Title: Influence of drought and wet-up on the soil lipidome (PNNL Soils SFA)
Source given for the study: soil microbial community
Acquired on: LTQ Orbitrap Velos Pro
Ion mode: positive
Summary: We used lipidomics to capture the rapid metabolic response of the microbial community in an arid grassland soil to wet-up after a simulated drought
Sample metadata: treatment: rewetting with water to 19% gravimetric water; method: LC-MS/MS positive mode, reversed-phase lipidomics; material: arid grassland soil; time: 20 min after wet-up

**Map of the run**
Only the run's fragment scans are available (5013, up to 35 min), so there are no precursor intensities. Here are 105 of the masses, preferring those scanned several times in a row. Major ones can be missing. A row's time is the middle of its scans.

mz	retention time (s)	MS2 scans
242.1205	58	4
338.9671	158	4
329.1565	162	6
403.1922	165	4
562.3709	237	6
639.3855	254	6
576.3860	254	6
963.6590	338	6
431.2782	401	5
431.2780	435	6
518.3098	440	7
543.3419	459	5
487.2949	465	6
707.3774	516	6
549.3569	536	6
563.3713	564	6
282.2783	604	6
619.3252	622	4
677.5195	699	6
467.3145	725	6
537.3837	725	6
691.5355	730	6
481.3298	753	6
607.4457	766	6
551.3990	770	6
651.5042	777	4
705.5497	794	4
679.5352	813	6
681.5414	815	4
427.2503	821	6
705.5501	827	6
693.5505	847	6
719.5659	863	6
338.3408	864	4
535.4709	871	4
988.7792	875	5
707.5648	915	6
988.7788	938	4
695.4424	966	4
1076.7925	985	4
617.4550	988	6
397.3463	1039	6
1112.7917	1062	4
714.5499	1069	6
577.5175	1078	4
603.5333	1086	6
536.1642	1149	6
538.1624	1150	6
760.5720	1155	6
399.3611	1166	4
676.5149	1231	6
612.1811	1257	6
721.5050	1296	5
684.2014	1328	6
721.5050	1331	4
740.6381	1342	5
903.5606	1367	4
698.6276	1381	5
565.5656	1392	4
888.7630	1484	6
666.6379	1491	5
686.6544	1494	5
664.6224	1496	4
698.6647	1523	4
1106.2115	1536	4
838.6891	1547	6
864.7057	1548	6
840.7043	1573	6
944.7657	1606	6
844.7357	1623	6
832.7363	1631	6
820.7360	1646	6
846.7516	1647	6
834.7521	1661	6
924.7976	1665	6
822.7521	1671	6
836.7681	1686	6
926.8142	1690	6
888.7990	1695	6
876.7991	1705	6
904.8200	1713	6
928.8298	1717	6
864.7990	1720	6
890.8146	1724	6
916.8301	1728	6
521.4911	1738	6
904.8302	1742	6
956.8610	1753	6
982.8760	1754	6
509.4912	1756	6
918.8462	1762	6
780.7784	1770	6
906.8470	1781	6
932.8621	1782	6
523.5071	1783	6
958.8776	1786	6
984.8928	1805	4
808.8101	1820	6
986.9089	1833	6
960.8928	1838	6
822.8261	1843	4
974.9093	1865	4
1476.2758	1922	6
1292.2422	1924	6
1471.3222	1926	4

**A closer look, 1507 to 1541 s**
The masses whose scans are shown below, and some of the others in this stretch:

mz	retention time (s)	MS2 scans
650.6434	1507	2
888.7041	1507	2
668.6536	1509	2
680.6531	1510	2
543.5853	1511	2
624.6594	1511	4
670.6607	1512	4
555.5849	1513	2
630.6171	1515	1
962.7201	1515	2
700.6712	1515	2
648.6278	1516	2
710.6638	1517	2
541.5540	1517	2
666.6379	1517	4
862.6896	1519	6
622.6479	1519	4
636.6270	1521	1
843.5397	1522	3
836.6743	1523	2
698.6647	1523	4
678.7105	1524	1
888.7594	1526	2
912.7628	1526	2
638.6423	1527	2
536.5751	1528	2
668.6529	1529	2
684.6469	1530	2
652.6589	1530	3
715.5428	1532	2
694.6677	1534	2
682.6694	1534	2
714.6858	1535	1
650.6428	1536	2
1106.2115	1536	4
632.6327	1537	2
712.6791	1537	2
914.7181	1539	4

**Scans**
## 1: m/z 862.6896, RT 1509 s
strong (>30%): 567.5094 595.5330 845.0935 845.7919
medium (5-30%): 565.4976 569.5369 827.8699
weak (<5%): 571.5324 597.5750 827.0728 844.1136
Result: Tentative composition C55H92NO6+. Much of the strong signal is not assigned to this ion.

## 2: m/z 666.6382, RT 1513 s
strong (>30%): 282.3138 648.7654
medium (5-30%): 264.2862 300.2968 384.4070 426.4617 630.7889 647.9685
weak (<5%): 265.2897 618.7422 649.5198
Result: Tentative composition C42H84NO4+. Much of the strong signal is not assigned to this ion.

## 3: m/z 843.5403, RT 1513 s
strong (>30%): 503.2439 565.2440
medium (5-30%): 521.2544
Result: Tentative composition C53H71N4O5+.
Assigned peaks: 565.2440 C33H33N4O5+ | 521.2544 C32H33N4O3+ | 503.2439 C32H31N4O2+

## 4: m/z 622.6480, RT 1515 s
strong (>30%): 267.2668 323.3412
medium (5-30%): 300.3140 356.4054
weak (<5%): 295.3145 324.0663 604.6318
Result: Tentative composition C41H84NO2+. A better scan would help confirm this. Much of the strong signal is not assigned to this ion.

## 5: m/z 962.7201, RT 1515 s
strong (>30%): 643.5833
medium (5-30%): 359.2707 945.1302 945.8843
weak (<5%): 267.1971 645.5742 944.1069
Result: Tentative composition C63H96NO6+.
Assigned peaks: 643.5833 C39H79O6+ | 359.2707 C27H35+

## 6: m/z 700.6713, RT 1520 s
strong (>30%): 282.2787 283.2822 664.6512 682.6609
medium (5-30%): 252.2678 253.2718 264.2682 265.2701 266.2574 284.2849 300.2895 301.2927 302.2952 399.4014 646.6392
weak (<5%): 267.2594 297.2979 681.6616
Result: Tentative composition C43H88NO5+. The selected precursor is its M+2 isotope peak.

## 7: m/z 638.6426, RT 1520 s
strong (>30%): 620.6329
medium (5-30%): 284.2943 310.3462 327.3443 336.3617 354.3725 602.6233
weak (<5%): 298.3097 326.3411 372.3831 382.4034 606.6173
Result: Likely the lipid Cer 41:0;O2 (C41H83NO3, [M+H]+).
Assigned peaks: 620.6329 C41H82NO2+ (loss of H2O) | 606.6173 C40H80NO2+ (loss of CH4O) | 602.6233 C41H80NO+ (loss of 2 H2O) | 372.3831 C23H50NO2+ | 354.3725 C23H48NO+ | 336.3617 C23H46N+ | 326.3411 C21H44NO+ | 310.3462 C21H44N+ | 284.2943 C18H38NO+

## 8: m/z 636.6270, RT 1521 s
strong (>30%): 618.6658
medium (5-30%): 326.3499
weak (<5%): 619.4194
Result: Tentative composition C41H82NO3+. Much of the strong signal is not assigned to this ion.

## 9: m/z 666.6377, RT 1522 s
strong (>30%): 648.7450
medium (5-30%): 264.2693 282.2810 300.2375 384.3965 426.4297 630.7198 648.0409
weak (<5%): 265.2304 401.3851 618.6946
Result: Tentative composition C42H84NO4+. Much of the strong signal is not assigned to this ion.

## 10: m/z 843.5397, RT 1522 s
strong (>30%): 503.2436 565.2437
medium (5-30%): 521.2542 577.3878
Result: Tentative composition C53H71N4O5+.
Assigned peaks: 565.2437 C33H33N4O5+ | 521.2542 C32H33N4O3+ | 503.2436 C32H31N4O2+

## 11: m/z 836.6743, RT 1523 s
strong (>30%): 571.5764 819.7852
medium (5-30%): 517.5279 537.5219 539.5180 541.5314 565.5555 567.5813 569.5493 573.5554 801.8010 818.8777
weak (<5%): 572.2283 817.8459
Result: Tentative composition C53H90NO6+. A better scan would help confirm this.

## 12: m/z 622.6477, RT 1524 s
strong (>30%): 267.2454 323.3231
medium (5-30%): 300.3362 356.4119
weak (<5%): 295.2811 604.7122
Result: Tentative composition C41H84NO2+. A better scan would help confirm this. Much of the strong signal is not assigned to this ion.

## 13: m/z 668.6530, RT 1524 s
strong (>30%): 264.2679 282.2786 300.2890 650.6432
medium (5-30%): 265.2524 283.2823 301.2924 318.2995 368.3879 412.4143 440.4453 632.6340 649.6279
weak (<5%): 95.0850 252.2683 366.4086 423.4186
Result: Likely the lipid Cer 42:0;O3 (C42H85NO4, [M+H]+).
Assigned peaks: 650.6432 C42H84NO3+ (loss of H2O) | 632.6340 C42H82NO2+ (loss of 2 H2O) | 440.4453 C28H58NO2+ | 412.4143 C26H54NO2+ | 368.3879 C24H50NO+ | 318.2995 C18H40NO3+ | 300.2890 C18H38NO2+ | 282.2786 C18H36NO+ | 265.2524 C18H33O+ | 264.2679 C18H34N+ | 252.2683 C17H34N+

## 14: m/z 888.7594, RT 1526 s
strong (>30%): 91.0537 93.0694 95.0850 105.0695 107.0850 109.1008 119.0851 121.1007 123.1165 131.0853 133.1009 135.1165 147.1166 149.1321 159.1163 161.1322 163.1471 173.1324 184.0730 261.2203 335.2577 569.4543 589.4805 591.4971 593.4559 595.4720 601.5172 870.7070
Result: Low-mass fragments fit 173.1324 C13H17+, 163.1471 C12H19+, 161.1322 C12H17+, 159.1163 C12H15+, 149.1321 C11H17+, 147.1166 C11H15+, 135.1165 C10H15+, 133.1009 C10H13+, 131.0853 C10H11+, 123.1165 C9H15+, 121.1007 C9H13+, 119.0851 C9H11+, 109.1008 C8H13+, 107.0850 C8H11+, 105.0695 C8H9+, 95.0850 C7H11+, 93.0694 C7H9+, 91.0537 C7H7+.

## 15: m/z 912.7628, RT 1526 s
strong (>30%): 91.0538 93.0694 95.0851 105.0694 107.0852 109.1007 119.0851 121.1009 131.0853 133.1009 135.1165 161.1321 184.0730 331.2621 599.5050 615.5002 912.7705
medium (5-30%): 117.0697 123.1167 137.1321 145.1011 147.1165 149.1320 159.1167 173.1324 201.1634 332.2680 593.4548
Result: Low-mass fragments fit 173.1324 C13H17+, 161.1321 C12H17+, 159.1167 C12H15+, 149.1320 C11H17+, 147.1165 C11H15+, 145.1011 C11H13+, 137.1321 C10H17+, 135.1165 C10H15+, 133.1009 C10H13+, 131.0853 C10H11+, 123.1167 C9H15+, 121.1009 C9H13+, 119.0851 C9H11+, 117.0697 C9H9+, 109.1007 C8H13+, 107.0852 C8H11+, 105.0694 C8H9+, 95.0851 C7H11+, 93.0694 C7H9+, 91.0538 C7H7+.

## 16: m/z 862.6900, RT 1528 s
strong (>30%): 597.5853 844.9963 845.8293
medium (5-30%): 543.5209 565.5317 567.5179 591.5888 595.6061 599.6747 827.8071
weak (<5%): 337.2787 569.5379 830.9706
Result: Tentative composition C55H92NO6+.
Assigned peaks: 597.5853 C41H75NO+• | 595.6061 C42H77N+• | 565.5317 C40H69O+

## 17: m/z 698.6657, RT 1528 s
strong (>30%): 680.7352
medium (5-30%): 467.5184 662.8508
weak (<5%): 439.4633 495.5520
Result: Reads as inorganic or metal-containing ion.

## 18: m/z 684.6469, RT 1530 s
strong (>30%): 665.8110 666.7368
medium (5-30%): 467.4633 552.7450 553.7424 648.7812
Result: Composition C42H86NO5+; not identified further. A better scan would help confirm this. Much of the strong signal is not assigned to this ion.

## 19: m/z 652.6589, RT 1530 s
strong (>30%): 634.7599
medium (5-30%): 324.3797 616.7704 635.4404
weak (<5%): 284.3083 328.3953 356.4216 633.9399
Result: Composition C42H86NO3+; not identified further. A better scan would help confirm this. Much of the strong signal is not assigned to this ion.

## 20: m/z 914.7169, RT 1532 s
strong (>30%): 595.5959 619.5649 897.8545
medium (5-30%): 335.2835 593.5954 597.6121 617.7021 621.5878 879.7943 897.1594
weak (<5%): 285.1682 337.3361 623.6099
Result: Composition C59H96NO6+; not identified further. A better scan would help confirm this. Much of the strong signal is not assigned to this ion.

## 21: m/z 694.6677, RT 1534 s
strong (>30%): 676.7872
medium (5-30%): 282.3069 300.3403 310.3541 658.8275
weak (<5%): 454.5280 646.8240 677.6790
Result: Composition C44H88NO4+; not identified further. A better scan would help confirm this. Much of the strong signal is not assigned to this ion.

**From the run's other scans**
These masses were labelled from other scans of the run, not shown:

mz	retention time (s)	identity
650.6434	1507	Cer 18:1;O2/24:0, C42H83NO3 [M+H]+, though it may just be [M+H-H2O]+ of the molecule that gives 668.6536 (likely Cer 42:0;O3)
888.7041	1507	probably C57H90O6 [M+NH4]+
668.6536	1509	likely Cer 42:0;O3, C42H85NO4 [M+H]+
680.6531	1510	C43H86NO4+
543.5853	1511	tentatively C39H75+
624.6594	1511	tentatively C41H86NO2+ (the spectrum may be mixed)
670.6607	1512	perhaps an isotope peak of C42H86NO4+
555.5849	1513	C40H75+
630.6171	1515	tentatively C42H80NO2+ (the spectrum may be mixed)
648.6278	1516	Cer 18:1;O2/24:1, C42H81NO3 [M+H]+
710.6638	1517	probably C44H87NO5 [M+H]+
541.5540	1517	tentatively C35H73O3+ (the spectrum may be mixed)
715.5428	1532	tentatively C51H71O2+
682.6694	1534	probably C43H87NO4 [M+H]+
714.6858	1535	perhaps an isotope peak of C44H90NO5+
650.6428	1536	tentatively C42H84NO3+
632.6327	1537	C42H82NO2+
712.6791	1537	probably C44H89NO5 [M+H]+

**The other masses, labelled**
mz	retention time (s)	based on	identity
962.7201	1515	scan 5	tentatively C63H96NO6+
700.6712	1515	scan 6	perhaps an isotope peak of C43H88NO5+
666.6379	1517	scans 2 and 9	tentatively C42H84NO4+ (the spectrum may be mixed)
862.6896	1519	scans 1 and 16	tentatively C55H92NO6+ (the spectrum may be mixed)
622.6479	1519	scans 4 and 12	tentatively C41H84NO2+ (the spectrum may be mixed)
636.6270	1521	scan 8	tentatively C41H82NO3+ (the spectrum may be mixed)
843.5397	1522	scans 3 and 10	tentatively C53H71N4O5+
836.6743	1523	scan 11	tentatively C53H90NO6+
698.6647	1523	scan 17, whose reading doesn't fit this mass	no label
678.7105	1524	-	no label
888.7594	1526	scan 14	no label
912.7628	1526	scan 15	no label
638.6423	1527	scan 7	likely Cer 41:0;O2, C41H83NO3 [M+H]+
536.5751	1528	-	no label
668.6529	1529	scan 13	likely Cer 42:0;O3, C42H85NO4 [M+H]+
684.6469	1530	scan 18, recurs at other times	probably C42H86NO5+ (the spectrum may be mixed) (perhaps background, or a peak's tail)
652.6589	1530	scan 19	probably C42H86NO3+ (the spectrum may be mixed)
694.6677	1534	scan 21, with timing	probably [M+H-H2O]+ of the molecule that gives 712.6791 (C44H89NO5)
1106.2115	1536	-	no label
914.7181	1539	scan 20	probably C59H96NO6+ (the spectrum may be mixed)

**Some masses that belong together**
- At 1537 s, 2 masses probably come from one molecule, C44H89NO5: 712.6791 [M+H]+ and 694.6677 [M+H-H2O]+.